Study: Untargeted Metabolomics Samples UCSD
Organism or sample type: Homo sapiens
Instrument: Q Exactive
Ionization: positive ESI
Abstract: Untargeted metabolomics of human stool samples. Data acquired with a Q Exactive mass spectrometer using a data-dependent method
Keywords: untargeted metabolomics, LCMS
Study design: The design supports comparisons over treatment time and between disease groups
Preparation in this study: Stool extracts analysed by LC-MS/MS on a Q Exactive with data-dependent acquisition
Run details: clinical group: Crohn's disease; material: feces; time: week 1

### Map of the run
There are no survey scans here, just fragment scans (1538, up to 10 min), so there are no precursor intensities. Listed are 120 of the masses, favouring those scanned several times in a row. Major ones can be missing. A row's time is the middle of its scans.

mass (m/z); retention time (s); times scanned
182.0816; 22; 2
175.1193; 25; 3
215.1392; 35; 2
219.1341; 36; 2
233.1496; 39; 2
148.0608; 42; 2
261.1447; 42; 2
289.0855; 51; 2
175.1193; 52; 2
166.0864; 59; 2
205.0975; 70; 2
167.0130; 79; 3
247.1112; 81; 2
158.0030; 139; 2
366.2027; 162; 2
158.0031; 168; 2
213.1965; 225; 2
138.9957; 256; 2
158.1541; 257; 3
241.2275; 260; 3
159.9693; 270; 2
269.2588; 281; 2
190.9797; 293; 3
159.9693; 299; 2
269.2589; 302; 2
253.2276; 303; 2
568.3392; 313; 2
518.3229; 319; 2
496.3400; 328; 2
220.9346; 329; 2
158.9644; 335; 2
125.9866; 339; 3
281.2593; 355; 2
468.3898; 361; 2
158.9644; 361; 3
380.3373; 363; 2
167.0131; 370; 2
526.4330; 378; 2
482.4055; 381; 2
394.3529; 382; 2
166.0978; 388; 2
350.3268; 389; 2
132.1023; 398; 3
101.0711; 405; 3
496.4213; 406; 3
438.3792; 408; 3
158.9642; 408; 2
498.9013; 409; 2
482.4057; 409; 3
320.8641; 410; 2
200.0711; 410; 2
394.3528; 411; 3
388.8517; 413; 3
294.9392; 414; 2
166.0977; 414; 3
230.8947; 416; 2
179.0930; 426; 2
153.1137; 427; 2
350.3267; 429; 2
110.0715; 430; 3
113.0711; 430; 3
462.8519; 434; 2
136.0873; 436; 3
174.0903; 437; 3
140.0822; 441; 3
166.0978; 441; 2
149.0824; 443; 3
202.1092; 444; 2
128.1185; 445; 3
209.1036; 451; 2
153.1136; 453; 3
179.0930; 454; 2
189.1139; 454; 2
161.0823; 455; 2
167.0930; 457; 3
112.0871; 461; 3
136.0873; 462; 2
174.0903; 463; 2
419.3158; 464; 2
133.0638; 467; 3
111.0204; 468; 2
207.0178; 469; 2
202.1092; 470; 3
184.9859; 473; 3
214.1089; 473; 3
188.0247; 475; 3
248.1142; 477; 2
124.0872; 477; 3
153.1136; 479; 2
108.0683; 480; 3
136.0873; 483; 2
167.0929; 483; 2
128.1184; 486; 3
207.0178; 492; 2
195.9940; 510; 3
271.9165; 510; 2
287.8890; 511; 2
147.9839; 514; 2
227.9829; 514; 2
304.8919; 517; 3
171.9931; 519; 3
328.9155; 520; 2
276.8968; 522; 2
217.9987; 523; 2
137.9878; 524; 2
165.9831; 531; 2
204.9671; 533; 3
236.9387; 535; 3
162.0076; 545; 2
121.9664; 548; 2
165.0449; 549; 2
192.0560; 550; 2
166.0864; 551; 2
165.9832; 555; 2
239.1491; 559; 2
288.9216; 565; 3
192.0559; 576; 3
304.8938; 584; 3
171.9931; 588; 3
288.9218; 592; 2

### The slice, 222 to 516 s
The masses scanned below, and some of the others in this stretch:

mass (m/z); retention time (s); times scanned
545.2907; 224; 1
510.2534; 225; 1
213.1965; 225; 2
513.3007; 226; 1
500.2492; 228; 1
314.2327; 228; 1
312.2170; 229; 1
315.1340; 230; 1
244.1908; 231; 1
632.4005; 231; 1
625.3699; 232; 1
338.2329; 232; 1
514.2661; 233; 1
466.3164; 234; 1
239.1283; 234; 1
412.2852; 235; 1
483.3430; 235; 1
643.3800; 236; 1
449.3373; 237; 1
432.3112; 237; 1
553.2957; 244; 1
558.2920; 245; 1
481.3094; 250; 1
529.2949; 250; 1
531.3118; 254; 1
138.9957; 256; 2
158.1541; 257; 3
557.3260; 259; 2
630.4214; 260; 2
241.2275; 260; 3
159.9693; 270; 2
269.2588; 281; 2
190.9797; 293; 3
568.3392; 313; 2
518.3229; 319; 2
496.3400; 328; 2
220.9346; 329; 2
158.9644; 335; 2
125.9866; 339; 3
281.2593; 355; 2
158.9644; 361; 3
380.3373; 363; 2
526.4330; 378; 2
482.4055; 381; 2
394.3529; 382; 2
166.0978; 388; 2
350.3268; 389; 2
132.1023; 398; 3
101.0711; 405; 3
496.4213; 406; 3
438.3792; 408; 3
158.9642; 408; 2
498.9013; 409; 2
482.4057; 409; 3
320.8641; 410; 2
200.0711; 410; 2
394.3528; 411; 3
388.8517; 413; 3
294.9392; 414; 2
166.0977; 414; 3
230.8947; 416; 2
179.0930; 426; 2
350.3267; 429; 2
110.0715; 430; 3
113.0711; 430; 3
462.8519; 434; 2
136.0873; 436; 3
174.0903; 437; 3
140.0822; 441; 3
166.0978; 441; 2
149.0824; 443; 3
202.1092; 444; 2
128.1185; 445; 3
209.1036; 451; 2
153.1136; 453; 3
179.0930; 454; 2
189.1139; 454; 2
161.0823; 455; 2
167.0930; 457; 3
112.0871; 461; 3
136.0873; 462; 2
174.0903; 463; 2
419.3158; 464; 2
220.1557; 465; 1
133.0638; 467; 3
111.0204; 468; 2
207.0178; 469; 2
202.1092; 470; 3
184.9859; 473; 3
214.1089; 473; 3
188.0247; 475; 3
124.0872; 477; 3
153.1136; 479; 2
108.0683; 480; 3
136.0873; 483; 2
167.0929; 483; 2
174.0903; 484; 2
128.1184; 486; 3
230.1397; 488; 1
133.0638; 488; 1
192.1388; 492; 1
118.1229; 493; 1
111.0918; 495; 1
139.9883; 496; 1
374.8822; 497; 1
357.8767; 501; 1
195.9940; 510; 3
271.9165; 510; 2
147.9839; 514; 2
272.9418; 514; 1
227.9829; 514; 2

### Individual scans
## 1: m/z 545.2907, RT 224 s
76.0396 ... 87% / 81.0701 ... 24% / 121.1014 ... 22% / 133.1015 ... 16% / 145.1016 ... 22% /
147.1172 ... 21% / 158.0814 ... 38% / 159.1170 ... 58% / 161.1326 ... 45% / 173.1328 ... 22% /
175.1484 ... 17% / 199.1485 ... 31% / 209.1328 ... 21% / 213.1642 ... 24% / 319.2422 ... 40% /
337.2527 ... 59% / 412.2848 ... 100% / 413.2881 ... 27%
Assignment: Small ions: 173.1328 C13H17+, 161.1326 C12H17+, 159.1170 C12H15+, 158.0814 C7H12NO3+, 147.1172 C11H15+, 145.1016 C11H13+, 133.1015 C10H13+, 121.1014 C9H13+, 81.0701 C6H9+, 76.0396 C2H6NO2+. Formula: undetermined. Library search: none.

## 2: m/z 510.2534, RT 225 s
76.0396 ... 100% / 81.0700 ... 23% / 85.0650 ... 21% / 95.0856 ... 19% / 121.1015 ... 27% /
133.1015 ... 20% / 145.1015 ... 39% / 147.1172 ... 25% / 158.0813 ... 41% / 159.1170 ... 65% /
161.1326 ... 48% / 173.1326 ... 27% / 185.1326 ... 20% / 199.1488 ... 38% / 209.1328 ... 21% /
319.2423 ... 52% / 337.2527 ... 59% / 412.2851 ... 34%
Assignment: Ion formula probably C26H40NO7S+. (p = 0.63). Class: Steroids and steroid derivatives.
Assigned peaks: m/z 412.2851 C26H38NO3+ (H2O4S lost); m/z 337.2527 C24H33O+; m/z 319.2423 C24H31+; m/z 209.1328 C16H17+; m/z 199.1488 C15H19+; m/z 185.1326 C14H17+; m/z 173.1326 C13H17+; m/z 161.1326 C12H17+; m/z 159.1170 C12H15+; m/z 158.0813 C7H12NO3+; m/z 147.1172 C11H15+; m/z 145.1015 C11H13+; m/z 133.1015 C10H13+; m/z 121.1015 C9H13+; m/z 95.0856 C7H11+; m/z 85.0650 C5H9O+; m/z 81.0700 C6H9+; m/z 76.0396 C2H6NO2+

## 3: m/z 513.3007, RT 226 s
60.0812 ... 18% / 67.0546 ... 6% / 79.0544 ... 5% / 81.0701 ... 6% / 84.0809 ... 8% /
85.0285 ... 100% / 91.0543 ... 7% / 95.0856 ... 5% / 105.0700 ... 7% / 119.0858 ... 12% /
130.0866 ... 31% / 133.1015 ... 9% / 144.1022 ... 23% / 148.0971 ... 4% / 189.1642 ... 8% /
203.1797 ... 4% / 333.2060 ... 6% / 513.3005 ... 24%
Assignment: Small ions: 144.1022 C7H14NO2+, 133.1015 C10H13+, 130.0866 C6H12NO2+, 119.0858 C9H11+, 105.0700 C8H9+, 91.0543 C7H7+, 85.0285 C4H5O2+, 84.0809 C5H10N+, 81.0701 C6H9+, 79.0544 C6H7+, 67.0546 C5H7+, 60.0812 C3H10N+. Tentative formulas, best first: C26H45N2O6S+, score 0.09. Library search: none.

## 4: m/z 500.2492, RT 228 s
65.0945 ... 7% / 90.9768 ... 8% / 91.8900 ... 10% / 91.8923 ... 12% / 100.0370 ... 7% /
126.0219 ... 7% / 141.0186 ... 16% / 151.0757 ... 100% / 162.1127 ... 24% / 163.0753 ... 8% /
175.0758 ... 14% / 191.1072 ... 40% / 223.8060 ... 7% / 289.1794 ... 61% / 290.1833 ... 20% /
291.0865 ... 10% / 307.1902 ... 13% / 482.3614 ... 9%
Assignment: Composition C24H38NO10+; not identified further. (p = 0.99).
Assigned peaks: m/z 307.1902 C18H27O4+; m/z 289.1794 C18H25O3+; m/z 191.1072 C12H15O2+; m/z 175.0758 C11H11O2+; m/z 163.0753 C10H11O2+; m/z 162.1127 C7H16NO3+; m/z 151.0757 C9H11O2+; m/z 141.0186 C6H5O4+

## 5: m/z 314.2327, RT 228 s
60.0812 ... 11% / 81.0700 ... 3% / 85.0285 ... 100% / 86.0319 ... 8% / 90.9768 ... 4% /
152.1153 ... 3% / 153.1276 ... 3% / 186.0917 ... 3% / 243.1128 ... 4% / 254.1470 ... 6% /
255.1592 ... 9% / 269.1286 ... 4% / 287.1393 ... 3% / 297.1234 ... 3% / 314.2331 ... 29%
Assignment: [M+H]+ of CAR 10:1, C17H31NO4 (rule-based lipid annotation).
Assigned peaks: m/z 314.2331 C17H32NO4+ precursor; m/z 255.1592 C14H23O4+ (C3H9N lost); m/z 85.0285 C4H5O2+; m/z 60.0812 C3H10N+

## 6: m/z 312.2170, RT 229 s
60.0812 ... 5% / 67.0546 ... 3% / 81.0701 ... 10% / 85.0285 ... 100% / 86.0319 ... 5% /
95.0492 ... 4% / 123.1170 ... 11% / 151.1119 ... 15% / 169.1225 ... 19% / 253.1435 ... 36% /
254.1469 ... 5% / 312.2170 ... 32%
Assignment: Lipid: CAR 10:2 (C17H29NO4, [M+H]+).
Assigned peaks: m/z 312.2170 C17H30NO4+ precursor; m/z 253.1435 C14H21O4+ (C3H9N lost); m/z 169.1225 C10H17O2+; m/z 151.1119 C10H15O+; m/z 123.1170 C9H15+; m/z 95.0492 C6H7O+; m/z 85.0285 C4H5O2+; m/z 81.0701 C6H9+; m/z 60.0812 C3H10N+

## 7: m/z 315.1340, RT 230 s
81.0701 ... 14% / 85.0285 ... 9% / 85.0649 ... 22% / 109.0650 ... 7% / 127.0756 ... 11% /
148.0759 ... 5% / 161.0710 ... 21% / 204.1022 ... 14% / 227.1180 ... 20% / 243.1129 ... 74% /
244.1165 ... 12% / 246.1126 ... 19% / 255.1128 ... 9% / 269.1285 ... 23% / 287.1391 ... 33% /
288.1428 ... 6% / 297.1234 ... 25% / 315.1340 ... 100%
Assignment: C17H19N2O4+; most likely C17H18N2O4 as [M+H]+. No structure assigned. (p = 0.85).
Assigned peaks: m/z 315.1340 C17H19N2O4+ precursor; m/z 297.1234 C17H17N2O3+ (H2O lost); m/z 287.1391 C16H19N2O3+ (CO lost); m/z 269.1285 C16H17N2O2+ (CH2O2 lost); m/z 255.1128 C15H15N2O2+ (C2H4O2 lost); m/z 246.1126 C14H16NO3+ (C3H3NO lost); m/z 243.1129 C14H15N2O2+ (C3H4O2 lost); m/z 227.1180 C14H15N2O+ (C3H4O3 lost); m/z 204.1022 C12H14NO2+; m/z 161.0710 C9H9N2O+; m/z 148.0759 C9H10NO+; m/z 127.0756 C7H11O2+; m/z 109.0650 C7H9O+; m/z 85.0649 C5H9O+; m/z 85.0285 C4H5O2+; m/z 81.0701 C6H9+

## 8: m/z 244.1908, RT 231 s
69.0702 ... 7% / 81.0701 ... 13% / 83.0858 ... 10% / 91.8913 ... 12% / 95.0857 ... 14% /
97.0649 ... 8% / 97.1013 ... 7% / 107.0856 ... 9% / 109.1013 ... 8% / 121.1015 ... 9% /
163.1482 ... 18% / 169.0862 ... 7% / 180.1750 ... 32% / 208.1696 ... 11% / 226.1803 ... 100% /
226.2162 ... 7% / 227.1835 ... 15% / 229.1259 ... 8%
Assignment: C13H26NO3+; most likely C13H25NO3 as [M+H]+. No structure assigned. (p = 0.94). Class: Fatty Acyls.
Structure candidates for C13H25NO3 [M+H]+, most likely first: 21% 13-amino-13-oxotridecanoic acid, NC(=O)CCCCCCCCCCCC(=O)O (in silico); 79% other
Assigned peaks: m/z 226.1803 C13H24NO2+ (H2O lost); m/z 208.1696 C13H22NO+ (2 H2O lost); m/z 180.1750 C12H22N+ (CH2O2 + H2O lost); m/z 163.1482 C12H19+; m/z 121.1015 C9H13+; m/z 109.1013 C8H13+; m/z 107.0856 C8H11+; m/z 97.1013 C7H13+; m/z 97.0649 C6H9O+; m/z 95.0857 C7H11+; m/z 83.0858 C6H11+; m/z 81.0701 C6H9+; m/z 69.0702 C5H9+

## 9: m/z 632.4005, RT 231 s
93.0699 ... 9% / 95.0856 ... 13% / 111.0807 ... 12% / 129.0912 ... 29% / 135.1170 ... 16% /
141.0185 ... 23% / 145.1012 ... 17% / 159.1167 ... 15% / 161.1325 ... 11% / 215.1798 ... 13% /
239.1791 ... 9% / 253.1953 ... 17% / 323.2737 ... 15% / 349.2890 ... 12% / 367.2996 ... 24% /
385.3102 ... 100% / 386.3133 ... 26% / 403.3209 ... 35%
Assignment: C32H58NO11+; most likely C32H54O11 as [M+NH4]+. No structure assigned. (p = 0.93). Class: Steroids and steroid derivatives.
Assigned peaks: m/z 403.3209 C26H43O3+; m/z 323.2737 C24H35+; m/z 253.1953 C19H25+; m/z 239.1791 C18H23+; m/z 215.1798 C16H23+; m/z 161.1325 C12H17+; m/z 159.1167 C12H15+; m/z 145.1012 C11H13+; m/z 141.0185 C6H5O4+; m/z 135.1170 C10H15+; m/z 129.0912 C7H13O2+; m/z 111.0807 C7H11O+; m/z 95.0856 C7H11+; m/z 93.0699 C7H9+

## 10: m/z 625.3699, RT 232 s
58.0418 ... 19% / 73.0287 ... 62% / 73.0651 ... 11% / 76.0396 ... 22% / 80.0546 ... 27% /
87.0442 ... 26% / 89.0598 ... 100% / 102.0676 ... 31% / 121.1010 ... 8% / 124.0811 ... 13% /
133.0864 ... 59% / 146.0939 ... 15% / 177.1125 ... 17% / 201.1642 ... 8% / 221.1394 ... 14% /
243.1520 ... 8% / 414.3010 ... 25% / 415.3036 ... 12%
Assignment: Composition C32H53N2O10+; not identified further. Another ion of the same compound would help confirm this. (p = 0.93).
Assigned peaks: m/z 414.3010 C26H40NO3+; m/z 221.1394 C10H21O5+; m/z 201.1642 C15H21+; m/z 177.1125 C8H17O4+; m/z 133.0864 C6H13O3+; m/z 121.1010 C9H13+; m/z 89.0598 C4H9O2+; m/z 87.0442 C4H7O2+; m/z 76.0396 C2H6NO2+; m/z 73.0651 C4H9O+; m/z 73.0287 C3H5O2+

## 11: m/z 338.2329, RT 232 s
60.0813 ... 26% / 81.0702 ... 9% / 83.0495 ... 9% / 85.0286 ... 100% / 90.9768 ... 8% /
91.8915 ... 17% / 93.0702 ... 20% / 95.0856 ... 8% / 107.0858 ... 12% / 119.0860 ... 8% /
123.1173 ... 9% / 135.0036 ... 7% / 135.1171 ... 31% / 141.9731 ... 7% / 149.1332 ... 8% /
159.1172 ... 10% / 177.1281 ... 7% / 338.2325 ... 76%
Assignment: Tentatively the lipid CAR 12:3 (C19H31NO4, [M+H]+). (p = 0.51).
Assigned peaks: m/z 338.2325 C19H32NO4+ precursor; m/z 177.1281 C12H17O+; m/z 159.1172 C12H15+; m/z 149.1332 C11H17+; m/z 135.1171 C10H15+; m/z 123.1173 C9H15+; m/z 119.0860 C9H11+; m/z 107.0858 C8H11+; m/z 95.0856 C7H11+; m/z 93.0702 C7H9+; m/z 85.0286 C4H5O2+; m/z 83.0495 C5H7O+; m/z 81.0702 C6H9+; m/z 60.0813 C3H10N+

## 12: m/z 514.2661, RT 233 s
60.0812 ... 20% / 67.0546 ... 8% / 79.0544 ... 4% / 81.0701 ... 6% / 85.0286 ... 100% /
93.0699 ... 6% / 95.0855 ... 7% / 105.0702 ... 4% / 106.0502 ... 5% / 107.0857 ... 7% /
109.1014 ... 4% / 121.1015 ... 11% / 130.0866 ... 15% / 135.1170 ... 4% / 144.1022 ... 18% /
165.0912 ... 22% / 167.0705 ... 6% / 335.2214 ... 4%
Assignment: Composition C25H40NO10+; not identified further. This scan alone may not settle the call. (p = 0.90).
Assigned peaks: m/z 335.2214 C20H31O4+; m/z 167.0705 C9H11O3+; m/z 165.0912 C10H13O2+; m/z 135.1170 C10H15+; m/z 121.1015 C9H13+; m/z 109.1014 C8H13+; m/z 107.0857 C8H11+; m/z 95.0855 C7H11+; m/z 93.0699 C7H9+; m/z 85.0286 C4H5O2+; m/z 81.0701 C6H9+; m/z 67.0546 C5H7+

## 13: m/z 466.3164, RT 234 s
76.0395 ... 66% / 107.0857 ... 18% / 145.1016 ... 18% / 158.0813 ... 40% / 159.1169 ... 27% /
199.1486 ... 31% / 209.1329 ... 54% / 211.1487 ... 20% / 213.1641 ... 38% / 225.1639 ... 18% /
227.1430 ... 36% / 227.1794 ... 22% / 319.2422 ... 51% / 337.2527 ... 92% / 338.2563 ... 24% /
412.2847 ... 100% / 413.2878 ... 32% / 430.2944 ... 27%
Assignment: Level 2: glycocholic acid | C26H43NO6 | [M+H]+ | CC12C(O)CC3C(C(O)CC4CC(O)CCC43C)C1CCC2C(C)CCC(=O)NCC(=O)O. Belongs to Steroids and steroid derivatives.
Assigned peaks: m/z 430.2944 C26H40NO4+ (2 H2O lost); m/z 412.2847 C26H38NO3+ (3 H2O lost); m/z 337.2527 C24H33O+; m/z 319.2422 C24H31+; m/z 227.1794 C17H23+; m/z 227.1430 C16H19O+; m/z 225.1639 C17H21+; m/z 213.1641 C16H21+; m/z 211.1487 C16H19+; m/z 209.1329 C16H17+; m/z 199.1486 C15H19+; m/z 159.1169 C12H15+; m/z 158.0813 C7H12NO3+ (*C(C)CCC(=O)NCC(=O)O); m/z 145.1016 C11H13+; m/z 107.0857 C8H11+; m/z 76.0395 C2H6NO2+

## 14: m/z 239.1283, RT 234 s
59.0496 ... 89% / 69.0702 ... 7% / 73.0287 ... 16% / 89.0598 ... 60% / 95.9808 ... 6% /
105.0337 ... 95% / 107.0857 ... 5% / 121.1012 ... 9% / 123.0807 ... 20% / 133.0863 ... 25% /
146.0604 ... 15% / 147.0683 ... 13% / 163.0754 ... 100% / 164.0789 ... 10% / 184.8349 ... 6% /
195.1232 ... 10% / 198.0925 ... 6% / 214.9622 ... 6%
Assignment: C13H19O4+; most likely C13H18O4 as [M+H]+. No structure assigned. (p = 0.93).
Structure candidates for C13H18O4 [M+H]+, most likely first: 14% 2-[2-(2-methoxyethoxy)ethoxy]-1-phenylethanone, COCCOCCOCC(=O)c1ccccc1; 9% 1-(2-hydroxypropoxy)propan-2-yl benzoate, CC(O)COCC(C)OC(=O)c1ccccc1; 77% other
Assigned peaks: m/z 163.0754 C10H11O2+ (C3H8O2 lost); m/z 133.0863 C6H13O3+; m/z 123.0807 C8H11O+; m/z 121.1012 C9H13+; m/z 107.0857 C8H11+; m/z 105.0337 C7H5O+; m/z 89.0598 C4H9O2+; m/z 73.0287 C3H5O2+; m/z 69.0702 C5H9+; m/z 59.0496 C3H7O+

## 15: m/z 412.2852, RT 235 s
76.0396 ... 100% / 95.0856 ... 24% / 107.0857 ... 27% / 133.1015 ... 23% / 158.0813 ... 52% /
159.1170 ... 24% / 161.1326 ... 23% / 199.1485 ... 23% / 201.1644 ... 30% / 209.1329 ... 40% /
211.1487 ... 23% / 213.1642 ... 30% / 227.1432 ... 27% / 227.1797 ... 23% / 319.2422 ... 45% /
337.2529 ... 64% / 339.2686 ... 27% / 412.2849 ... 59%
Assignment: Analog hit: Glycoursodeoxycholic acid | CC(CCC(=O)NCC(=O)O)C1CCC2C3C(O)CC4CC(O)CCC4(C)C3CCC12C | [M+H-2H2O]+ | delta -2.0157 | -H2. Ion formula C26H38NO3+. Treat the relationship as a lead only.
Assigned peaks: m/z 412.2849 C26H38NO3+ precursor; m/z 339.2686 C24H35O+ (C2H3NO2 lost); m/z 337.2529 C24H33O+ (C2H5NO2 lost); m/z 319.2422 C24H31+ (C2H7NO3 lost); m/z 227.1797 C17H23+; m/z 227.1432 C16H19O+; m/z 213.1642 C16H21+; m/z 211.1487 C16H19+; m/z 209.1329 C16H17+; m/z 201.1644 C15H21+; m/z 199.1485 C15H19+; m/z 161.1326 C12H17+; m/z 159.1170 C12H15+; m/z 158.0813 C7H12NO3+; m/z 133.1015 C10H13+; m/z 107.0857 C8H11+; m/z 95.0856 C7H11+; m/z 76.0396 C2H6NO2+

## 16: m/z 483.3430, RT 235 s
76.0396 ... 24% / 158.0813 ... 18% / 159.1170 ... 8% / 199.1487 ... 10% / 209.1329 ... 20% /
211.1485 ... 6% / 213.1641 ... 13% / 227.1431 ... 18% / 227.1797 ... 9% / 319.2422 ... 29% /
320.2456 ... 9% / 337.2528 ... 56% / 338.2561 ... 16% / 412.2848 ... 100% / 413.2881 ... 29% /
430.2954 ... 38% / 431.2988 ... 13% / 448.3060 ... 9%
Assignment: Elutes with scan 13, and together they fit one molecule, C26H43NO6, as [M+H]+ there and [M+NH4]+ here. Level 2: glycocholic acid | C26H43NO6 | [M+NH4]+ | CC(CCC(=O)NCC(=O)O)C1CCC2C3C(O)CC4CC(O)CCC4(C)C3CC(O)C12C. Compound class: Steroids and steroid derivatives.
Assigned peaks: m/z 430.2954 C26H40NO4+ (2 H2O + NH3 lost); m/z 412.2848 C26H38NO3+; m/z 337.2528 C24H33O+; m/z 319.2422 C24H31+; m/z 227.1797 C17H23+; m/z 227.1431 C16H19O+; m/z 213.1641 C16H21+; m/z 211.1485 C16H19+; m/z 209.1329 C16H17+; m/z 199.1487 C15H19+; m/z 159.1170 C12H15+; m/z 158.0813 C7H12NO3+ (*C(C)CCC(=O)NCC(=O)O); m/z 76.0396 C2H6NO2+

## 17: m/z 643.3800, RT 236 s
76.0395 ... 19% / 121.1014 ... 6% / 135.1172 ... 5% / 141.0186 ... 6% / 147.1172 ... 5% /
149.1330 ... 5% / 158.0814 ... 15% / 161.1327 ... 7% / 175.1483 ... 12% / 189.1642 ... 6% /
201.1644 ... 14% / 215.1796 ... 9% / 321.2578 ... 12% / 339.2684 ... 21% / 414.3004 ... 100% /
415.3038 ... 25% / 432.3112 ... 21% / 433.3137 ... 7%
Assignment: C32H55N2O11+; most likely C32H51NO11 as [M+NH4]+. No structure assigned. (p = 0.94). Class: Steroids and steroid derivatives.
Assigned peaks: m/z 432.3112 C26H42NO4+; m/z 414.3004 C26H40NO3+; m/z 339.2684 C24H35O+; m/z 321.2578 C24H33+; m/z 215.1796 C16H23+; m/z 201.1644 C15H21+; m/z 189.1642 C14H21+; m/z 175.1483 C13H19+; m/z 161.1327 C12H17+; m/z 158.0814 C7H12NO3+; m/z 149.1330 C11H17+; m/z 147.1172 C11H15+; m/z 141.0186 C6H5O4+; m/z 135.1172 C10H15+; m/z 121.1014 C9H13+; m/z 76.0395 C2H6NO2+

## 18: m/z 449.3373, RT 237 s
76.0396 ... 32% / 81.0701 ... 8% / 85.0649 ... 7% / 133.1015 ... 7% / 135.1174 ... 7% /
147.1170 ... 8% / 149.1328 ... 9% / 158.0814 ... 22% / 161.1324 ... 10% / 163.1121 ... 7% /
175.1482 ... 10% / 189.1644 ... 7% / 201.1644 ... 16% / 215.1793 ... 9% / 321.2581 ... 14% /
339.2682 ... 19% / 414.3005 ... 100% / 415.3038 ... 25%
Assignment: Ion formula probably C26H45N2O4+. (p = 0.54).
Structure candidates for C26H41NO4 [M+NH4]+, most likely first: 12% CC(CCC(=O)NCC(=O)O)C1CCC2C3CC=C4CC(O)CCC4(C)C3CCC12C; 88% other
Assigned peaks: m/z 414.3005 C26H40NO3+ (H2O + NH3 lost); m/z 339.2682 C24H35O+; m/z 321.2581 C24H33+; m/z 215.1793 C16H23+; m/z 201.1644 C15H21+; m/z 189.1644 C14H21+; m/z 175.1482 C13H19+; m/z 163.1121 C11H15O+; m/z 161.1324 C12H17+; m/z 158.0814 C7H12NO3+; m/z 149.1328 C11H17+; m/z 147.1170 C11H15+; m/z 135.1174 C10H15+; m/z 133.1015 C10H13+; m/z 85.0649 C5H9O+; m/z 81.0701 C6H9+; m/z 76.0396 C2H6NO2+

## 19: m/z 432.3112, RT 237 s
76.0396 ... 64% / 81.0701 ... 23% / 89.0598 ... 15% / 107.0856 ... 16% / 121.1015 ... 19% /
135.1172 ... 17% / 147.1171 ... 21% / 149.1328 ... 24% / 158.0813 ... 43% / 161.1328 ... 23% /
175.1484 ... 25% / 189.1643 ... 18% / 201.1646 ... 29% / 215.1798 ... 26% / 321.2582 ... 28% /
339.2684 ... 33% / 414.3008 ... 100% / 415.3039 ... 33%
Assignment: Composition C26H42NO4+; not identified further. (p = 1.00). Class: Steroids and steroid derivatives.
Assigned peaks: m/z 414.3008 C26H40NO3+ (H2O lost); m/z 339.2684 C24H35O+ (C2H7NO3 lost); m/z 321.2582 C24H33+; m/z 215.1798 C16H23+; m/z 201.1646 C15H21+; m/z 189.1643 C14H21+; m/z 175.1484 C13H19+; m/z 161.1328 C12H17+; m/z 158.0813 C7H12NO3+; m/z 149.1328 C11H17+; m/z 147.1171 C11H15+; m/z 135.1172 C10H15+; m/z 121.1015 C9H13+; m/z 107.0856 C8H11+; m/z 81.0701 C6H9+; m/z 76.0396 C2H6NO2+

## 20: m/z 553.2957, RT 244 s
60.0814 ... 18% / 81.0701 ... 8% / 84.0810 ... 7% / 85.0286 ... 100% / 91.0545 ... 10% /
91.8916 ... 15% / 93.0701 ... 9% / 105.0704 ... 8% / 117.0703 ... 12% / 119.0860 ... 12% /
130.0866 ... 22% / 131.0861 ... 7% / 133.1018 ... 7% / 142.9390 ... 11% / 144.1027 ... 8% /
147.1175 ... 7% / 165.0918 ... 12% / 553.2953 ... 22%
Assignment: Small ions: 165.0918 C10H13O2+, 147.1175 C11H15+, 133.1018 C10H13+, 131.0861 C10H11+, 130.0866 C6H12NO2+, 119.0860 C9H11+, 117.0703 C9H9+, 105.0704 C8H9+, 93.0701 C7H9+, 91.0545 C7H7+, 85.0286 C4H5O2+, 84.0810 C5H10N+, 81.0701 C6H9+, 60.0814 C3H10N+. Formula: undetermined. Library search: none.

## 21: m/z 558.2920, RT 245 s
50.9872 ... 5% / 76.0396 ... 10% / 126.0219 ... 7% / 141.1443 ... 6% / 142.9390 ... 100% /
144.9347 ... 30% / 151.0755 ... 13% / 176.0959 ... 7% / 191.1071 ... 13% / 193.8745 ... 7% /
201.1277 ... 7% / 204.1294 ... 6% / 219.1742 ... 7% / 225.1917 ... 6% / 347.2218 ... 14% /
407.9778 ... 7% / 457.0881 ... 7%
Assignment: Composition C27H44NO11+; not identified further. This scan alone may not settle the call. Much of the strong signal is not assigned to this ion.

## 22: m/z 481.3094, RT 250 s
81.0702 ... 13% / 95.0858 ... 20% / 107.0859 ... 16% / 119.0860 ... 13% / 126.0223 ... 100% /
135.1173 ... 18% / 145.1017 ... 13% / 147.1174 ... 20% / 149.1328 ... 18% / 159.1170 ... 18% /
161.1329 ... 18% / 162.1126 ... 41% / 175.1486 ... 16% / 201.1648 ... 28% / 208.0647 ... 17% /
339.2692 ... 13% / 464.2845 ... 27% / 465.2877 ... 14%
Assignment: Tentative formulas, best first: C26H45N2O4S+, score 0.83. Assuming C26H45N2O4S+: assigned ions: 464.2845 C26H42NO4S+, 339.2692 C24H35O+, 208.0647 C7H14NO4S+, 201.1648 C15H21+, 175.1486 C13H19+, 162.1126 C7H16NO3+, 161.1329 C12H17+, 159.1170 C12H15+, 149.1328 C11H17+, 147.1174 C11H15+, 145.1017 C11H13+, 135.1173 C10H15+, 126.0223 C2H8NO3S+, 119.0860 C9H11+, 107.0859 C8H11+, 95.0858 C7H11+, 81.0702 C6H9+. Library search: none.

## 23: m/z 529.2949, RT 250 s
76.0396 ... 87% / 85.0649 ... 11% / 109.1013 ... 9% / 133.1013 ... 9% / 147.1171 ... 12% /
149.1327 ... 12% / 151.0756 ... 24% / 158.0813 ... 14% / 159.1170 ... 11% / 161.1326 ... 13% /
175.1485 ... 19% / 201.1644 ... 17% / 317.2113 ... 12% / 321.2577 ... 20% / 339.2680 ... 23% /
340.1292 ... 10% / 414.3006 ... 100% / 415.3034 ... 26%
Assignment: C26H45N2O7S+; most likely C26H41NO7S as [M+NH4]+. No structure assigned. (p = 0.72).
Structure candidates for C26H41NO7S [M+NH4]+, most likely first: 49% CC(CCC(=O)NCC(=O)O)C1CCC2C3CC=C4CC(OS(=O)(=O)O)CCC4(C)C3CCC12C; 51% other
Assigned peaks: m/z 339.2680 C24H35O+; m/z 317.2113 C20H29O3+; m/z 201.1644 C15H21+; m/z 175.1485 C13H19+; m/z 161.1326 C12H17+; m/z 159.1170 C12H15+; m/z 158.0813 C7H12NO3+; m/z 151.0756 C9H11O2+; m/z 149.1327 C11H17+; m/z 147.1171 C11H15+; m/z 133.1013 C10H13+; m/z 109.1013 C8H13+; m/z 85.0649 C5H9O+; m/z 76.0396 C2H6NO2+

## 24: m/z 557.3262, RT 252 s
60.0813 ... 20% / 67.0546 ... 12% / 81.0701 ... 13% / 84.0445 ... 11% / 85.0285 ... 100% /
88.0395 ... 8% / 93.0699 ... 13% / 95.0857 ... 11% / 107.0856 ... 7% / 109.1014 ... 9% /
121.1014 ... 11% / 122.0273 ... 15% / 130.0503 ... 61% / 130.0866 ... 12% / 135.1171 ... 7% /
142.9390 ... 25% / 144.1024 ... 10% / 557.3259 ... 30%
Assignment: Small ions: 144.1024 C7H14NO2+, 135.1171 C10H15+, 130.0866 C6H12NO2+, 130.0503 C5H8NO3+, 121.1014 C9H13+, 109.1014 C8H13+, 107.0856 C8H11+, 95.0857 C7H11+, 93.0699 C7H9+, 88.0395 C3H6NO2+, 85.0285 C4H5O2+, 84.0445 C4H6NO+, 81.0701 C6H9+, 67.0546 C5H7+, 60.0813 C3H10N+. Tentative formulas, best first: C28H49N2O7S+, score 0.21. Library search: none.

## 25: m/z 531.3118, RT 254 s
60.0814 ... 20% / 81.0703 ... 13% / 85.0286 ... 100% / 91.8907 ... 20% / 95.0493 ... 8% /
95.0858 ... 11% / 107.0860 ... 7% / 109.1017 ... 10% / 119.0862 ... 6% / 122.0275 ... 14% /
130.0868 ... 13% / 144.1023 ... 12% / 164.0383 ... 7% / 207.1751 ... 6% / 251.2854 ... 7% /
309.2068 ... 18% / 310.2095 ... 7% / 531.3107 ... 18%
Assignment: Small ions: 144.1023 C7H14NO2+, 130.0868 C6H12NO2+, 119.0862 C9H11+, 109.1017 C8H13+, 107.0860 C8H11+, 95.0858 C7H11+, 95.0493 C6H7O+, 85.0286 C4H5O2+, 81.0703 C6H9+, 60.0814 C3H10N+. Formula: undetermined. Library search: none.

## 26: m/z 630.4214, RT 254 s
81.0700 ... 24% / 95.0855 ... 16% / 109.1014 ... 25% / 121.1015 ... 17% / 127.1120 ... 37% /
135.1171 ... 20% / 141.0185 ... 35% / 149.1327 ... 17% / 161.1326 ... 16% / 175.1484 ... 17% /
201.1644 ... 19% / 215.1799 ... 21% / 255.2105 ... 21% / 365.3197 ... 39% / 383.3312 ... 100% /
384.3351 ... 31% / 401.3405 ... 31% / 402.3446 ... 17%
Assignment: C33H60NO10+; most likely C33H56O10 as [M+NH4]+. No structure assigned. (p = 0.94). Class: Steroids and steroid derivatives.
Assigned peaks: m/z 255.2105 C19H27+; m/z 215.1799 C16H23+; m/z 201.1644 C15H21+; m/z 175.1484 C13H19+; m/z 161.1326 C12H17+; m/z 149.1327 C11H17+; m/z 141.0185 C6H5O4+; m/z 135.1171 C10H15+; m/z 127.1120 C8H15O+; m/z 121.1015 C9H13+; m/z 109.1014 C8H13+; m/z 95.0855 C7H11+; m/z 81.0700 C6H9+

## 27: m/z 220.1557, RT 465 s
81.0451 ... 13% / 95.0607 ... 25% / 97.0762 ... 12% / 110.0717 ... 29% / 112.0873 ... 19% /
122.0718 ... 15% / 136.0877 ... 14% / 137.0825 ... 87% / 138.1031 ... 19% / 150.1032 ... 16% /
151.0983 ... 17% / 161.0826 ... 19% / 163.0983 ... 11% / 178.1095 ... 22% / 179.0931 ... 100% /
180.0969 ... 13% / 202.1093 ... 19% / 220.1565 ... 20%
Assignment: Ion formula probably C11H18N5+. (p = 0.52).
Assigned peaks: m/z 220.1565 C11H18N5+ precursor; m/z 178.1095 C8H12N5+ (C3H6 lost); m/z 163.0983 C8H11N4+ (C3H7N lost); m/z 161.0826 C8H9N4+ (C3H9N lost); m/z 151.0983 C7H11N4+ (C4H7N lost); m/z 150.1032 C8H12N3+ (C3H6N2 lost); m/z 138.1031 C7H12N3+ (C4H6N2 lost); m/z 137.0825 C6H9N4+ (C5H9N lost); m/z 136.0877 C7H10N3+ (C4H8N2 lost); m/z 122.0718 C6H8N3+ (C5H10N2 lost); m/z 112.0873 C5H10N3+; m/z 110.0717 C5H8N3+; m/z 97.0762 C5H9N2+; m/z 95.0607 C5H7N2+; m/z 81.0451 C4H5N2+

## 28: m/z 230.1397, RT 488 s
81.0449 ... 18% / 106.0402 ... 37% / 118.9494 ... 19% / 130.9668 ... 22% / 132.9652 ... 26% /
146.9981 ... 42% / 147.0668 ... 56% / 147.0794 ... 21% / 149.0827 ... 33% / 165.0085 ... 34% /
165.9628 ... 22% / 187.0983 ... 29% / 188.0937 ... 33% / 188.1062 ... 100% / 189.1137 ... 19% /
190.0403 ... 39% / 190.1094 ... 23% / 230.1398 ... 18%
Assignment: Ion formula probably C12H16N5+. The call may need more than this one scan. (p = 0.66).
Assigned peaks: m/z 230.1398 C12H16N5+ precursor; m/z 189.1137 C10H13N4+ (C2H3N lost); m/z 188.1062 C10H12N4+•; m/z 188.0937 C9H10N5+ (C3H6 lost); m/z 187.0983 C10H11N4+ (C2H5N lost); m/z 149.0827 C7H9N4+ (C5H7N lost); m/z 147.0794 C8H9N3+•; m/z 147.0668 C7H7N4+ (C5H9N lost); m/z 106.0402 C5H4N3+; m/z 81.0449 C4H5N2+

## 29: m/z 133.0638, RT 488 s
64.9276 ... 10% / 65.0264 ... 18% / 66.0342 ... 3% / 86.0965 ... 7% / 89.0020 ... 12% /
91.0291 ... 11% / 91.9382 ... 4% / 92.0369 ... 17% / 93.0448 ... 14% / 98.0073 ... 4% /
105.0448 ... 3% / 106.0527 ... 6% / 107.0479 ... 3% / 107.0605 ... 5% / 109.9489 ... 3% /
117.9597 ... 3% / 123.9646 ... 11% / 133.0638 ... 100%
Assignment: Losses from the precursor: HCN to 106.0527. Small ions: 105.0448 C6H5N2+, 93.0448 C5H5N2+, 91.0291 C5H3N2+, 86.0965 C5H12N+, 66.0342 C4H4N+. Formula: undetermined. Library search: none.

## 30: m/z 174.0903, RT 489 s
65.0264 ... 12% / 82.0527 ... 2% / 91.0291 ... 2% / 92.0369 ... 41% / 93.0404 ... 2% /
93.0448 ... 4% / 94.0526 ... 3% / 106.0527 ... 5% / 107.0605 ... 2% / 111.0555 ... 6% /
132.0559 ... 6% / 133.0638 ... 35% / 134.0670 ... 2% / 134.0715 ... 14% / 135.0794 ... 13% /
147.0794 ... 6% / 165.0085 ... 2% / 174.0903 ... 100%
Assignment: Losses from the precursor: HCN to 147.0794. Small ions: 134.0715 C7H8N3+, 132.0559 C7H6N3+, 107.0605 C6H7N2+. Formula: undetermined. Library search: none.

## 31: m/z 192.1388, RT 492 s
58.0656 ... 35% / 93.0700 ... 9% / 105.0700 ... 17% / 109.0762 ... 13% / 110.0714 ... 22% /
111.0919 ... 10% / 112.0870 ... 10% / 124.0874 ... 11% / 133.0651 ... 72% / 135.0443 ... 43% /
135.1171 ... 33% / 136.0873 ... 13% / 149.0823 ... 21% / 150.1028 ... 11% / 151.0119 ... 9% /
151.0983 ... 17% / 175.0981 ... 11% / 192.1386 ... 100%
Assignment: Ion formula probably C12H18NO+.

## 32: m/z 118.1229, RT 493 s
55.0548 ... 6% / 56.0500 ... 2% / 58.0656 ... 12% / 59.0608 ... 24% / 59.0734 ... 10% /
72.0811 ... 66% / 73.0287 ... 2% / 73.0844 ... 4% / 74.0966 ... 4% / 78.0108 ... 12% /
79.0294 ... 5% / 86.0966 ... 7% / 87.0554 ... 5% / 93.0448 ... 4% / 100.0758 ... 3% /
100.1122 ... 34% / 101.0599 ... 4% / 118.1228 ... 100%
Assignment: Tentatively N,N-Diethylethanolamine, CCN(CC)CCO (C6H15NO, [M+H]+). (p = 0.59). Class: Organonitrogen compounds.
Structure candidates for C6H15NO [M+H]+, most likely first: 59% N,N-Diethylethanolamine, CCN(CC)CCO; 41% other
Assigned peaks: m/z 118.1228 C6H16NO+ precursor; m/z 100.1122 C6H14N+ (H2O lost); m/z 86.0966 C5H12N+ (CH4O lost); m/z 74.0966 C4H12N+ (C2H4O lost); m/z 72.0811 C4H10N+ (C2H6O lost); m/z 58.0656 C3H8N+ (C3H8O lost); m/z 55.0548 C4H7+

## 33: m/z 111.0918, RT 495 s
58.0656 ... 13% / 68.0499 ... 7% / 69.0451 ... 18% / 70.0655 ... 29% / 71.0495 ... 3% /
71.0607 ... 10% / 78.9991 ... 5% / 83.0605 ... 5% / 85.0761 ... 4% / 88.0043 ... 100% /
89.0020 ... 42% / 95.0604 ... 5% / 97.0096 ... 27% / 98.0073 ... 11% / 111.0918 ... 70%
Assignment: Composition C6H11N2+; not identified further.

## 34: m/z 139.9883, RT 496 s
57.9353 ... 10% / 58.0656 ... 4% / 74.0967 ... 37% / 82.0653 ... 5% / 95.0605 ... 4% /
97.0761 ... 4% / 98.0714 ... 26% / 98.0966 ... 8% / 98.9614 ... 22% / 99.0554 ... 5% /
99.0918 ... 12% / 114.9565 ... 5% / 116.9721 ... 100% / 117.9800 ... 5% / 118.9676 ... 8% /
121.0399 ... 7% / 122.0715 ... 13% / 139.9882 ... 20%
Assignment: Reads as nickel adduct ion (NiC4H6N2+). (p = 0.60)

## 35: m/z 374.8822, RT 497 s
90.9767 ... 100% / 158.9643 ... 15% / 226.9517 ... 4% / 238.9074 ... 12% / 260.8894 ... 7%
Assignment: Likely inorganic or metal-containing ion. (p = 0.80)

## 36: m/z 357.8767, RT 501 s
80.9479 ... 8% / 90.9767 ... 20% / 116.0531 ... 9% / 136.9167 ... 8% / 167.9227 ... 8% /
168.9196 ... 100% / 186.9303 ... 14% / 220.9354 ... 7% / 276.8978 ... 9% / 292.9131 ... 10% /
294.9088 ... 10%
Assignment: Likely inorganic or metal-containing ion. (p = 0.80)

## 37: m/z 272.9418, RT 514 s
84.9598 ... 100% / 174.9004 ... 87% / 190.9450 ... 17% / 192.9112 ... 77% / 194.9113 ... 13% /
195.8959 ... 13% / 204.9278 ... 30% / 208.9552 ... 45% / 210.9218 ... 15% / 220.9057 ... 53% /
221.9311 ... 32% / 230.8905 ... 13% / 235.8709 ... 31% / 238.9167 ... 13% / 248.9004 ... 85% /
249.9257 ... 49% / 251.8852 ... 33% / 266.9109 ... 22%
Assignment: Likely inorganic or metal-containing ion. (p = 0.65)

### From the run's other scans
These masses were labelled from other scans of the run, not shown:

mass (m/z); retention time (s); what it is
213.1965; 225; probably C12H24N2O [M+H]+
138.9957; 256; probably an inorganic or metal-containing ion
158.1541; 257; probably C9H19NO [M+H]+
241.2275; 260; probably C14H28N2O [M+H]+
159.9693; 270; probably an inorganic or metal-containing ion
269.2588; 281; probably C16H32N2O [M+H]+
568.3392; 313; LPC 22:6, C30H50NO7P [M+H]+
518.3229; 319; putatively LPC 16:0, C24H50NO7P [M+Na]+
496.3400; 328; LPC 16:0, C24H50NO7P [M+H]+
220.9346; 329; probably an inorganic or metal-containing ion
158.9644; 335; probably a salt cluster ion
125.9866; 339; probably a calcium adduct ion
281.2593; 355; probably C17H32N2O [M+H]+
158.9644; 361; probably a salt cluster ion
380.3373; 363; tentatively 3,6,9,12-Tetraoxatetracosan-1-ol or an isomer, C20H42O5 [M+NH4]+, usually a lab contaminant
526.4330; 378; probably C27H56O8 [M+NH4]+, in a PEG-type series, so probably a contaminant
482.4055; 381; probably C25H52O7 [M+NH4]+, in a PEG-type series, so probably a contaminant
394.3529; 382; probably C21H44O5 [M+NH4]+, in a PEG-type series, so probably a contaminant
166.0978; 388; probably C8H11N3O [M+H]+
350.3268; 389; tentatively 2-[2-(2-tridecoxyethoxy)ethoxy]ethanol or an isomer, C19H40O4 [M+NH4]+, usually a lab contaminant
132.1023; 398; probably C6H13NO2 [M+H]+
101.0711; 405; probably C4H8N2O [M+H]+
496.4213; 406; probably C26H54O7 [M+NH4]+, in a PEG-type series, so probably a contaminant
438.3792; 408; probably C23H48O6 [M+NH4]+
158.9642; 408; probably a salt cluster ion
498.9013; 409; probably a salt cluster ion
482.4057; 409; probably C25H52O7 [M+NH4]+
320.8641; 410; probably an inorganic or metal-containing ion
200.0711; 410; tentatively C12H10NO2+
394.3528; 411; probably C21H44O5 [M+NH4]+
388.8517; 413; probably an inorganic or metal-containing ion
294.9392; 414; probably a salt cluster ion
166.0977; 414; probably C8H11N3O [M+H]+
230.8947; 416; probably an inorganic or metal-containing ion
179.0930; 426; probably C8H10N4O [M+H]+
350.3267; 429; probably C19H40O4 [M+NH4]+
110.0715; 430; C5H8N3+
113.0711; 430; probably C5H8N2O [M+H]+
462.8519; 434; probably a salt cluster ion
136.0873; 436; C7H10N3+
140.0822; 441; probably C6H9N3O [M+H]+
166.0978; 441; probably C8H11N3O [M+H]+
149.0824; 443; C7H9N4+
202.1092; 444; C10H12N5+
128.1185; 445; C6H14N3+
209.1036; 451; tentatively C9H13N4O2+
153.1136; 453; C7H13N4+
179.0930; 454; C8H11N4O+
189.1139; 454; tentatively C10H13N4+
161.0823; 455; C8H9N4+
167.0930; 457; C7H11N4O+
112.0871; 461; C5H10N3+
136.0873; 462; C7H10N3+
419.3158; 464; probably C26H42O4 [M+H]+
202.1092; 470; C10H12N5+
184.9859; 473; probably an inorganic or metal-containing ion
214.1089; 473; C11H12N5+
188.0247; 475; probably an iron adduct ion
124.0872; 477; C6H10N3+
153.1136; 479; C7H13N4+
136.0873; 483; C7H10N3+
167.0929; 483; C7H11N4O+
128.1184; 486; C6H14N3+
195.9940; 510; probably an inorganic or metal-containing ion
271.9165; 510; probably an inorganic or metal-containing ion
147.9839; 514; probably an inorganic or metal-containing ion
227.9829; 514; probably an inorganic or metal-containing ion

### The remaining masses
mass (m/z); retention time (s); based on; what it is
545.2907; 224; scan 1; no label
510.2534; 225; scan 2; tentatively C26H40NO7S+
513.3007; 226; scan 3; no label
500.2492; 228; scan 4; C24H38NO10+
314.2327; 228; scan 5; CAR 10:1, C17H31NO4 [M+H]+
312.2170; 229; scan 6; CAR 10:2, C17H29NO4 [M+H]+
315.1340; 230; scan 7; probably C17H18N2O4 [M+H]+
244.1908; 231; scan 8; probably C13H25NO3 [M+H]+
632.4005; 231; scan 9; probably C32H54O11 [M+NH4]+
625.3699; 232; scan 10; probably C32H53N2O10+
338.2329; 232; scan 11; tentatively CAR 12:3, C19H31NO4 [M+H]+
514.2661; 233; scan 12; probably C25H40NO10+
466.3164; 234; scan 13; putatively glycocholic acid, C26H43NO6 [M+H]+
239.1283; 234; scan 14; probably C13H18O4 [M+H]+
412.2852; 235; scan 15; C26H38NO3+
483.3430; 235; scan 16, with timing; probably [M+NH4]+ of the molecule that gives 466.3164 (putatively glycocholic acid)
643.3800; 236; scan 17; probably C32H51NO11 [M+NH4]+
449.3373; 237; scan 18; tentatively C26H45N2O4+
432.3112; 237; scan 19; C26H42NO4+
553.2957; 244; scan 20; no label
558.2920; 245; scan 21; probably C27H44NO11+ (the spectrum may be mixed)
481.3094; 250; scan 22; no label
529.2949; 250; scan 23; probably C26H41NO7S [M+NH4]+
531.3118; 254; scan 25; no label
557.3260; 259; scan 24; no label
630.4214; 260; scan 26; probably C33H56O10 [M+NH4]+
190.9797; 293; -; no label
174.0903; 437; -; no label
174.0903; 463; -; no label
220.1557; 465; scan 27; tentatively C11H18N5+
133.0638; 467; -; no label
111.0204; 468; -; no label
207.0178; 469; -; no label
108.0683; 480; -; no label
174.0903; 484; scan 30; no label
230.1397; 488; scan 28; tentatively C12H16N5+
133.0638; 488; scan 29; no label
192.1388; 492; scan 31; tentatively C12H18NO+
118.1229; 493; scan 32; tentatively N,N-Diethylethanolamine, C6H15NO [M+H]+, usually a lab contaminant
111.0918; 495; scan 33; probably C6H11N2+
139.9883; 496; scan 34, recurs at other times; probably a nickel adduct ion (perhaps background, or a peak's tail)
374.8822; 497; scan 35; probably an inorganic or metal-containing ion
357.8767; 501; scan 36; probably an inorganic or metal-containing ion
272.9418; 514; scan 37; probably an inorganic or metal-containing ion

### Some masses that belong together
- At 234 s, 2 masses probably come from one molecule, putatively glycocholic acid (C26H43NO6): 466.3164 [M+H]+ and 483.3430 [M+NH4]+.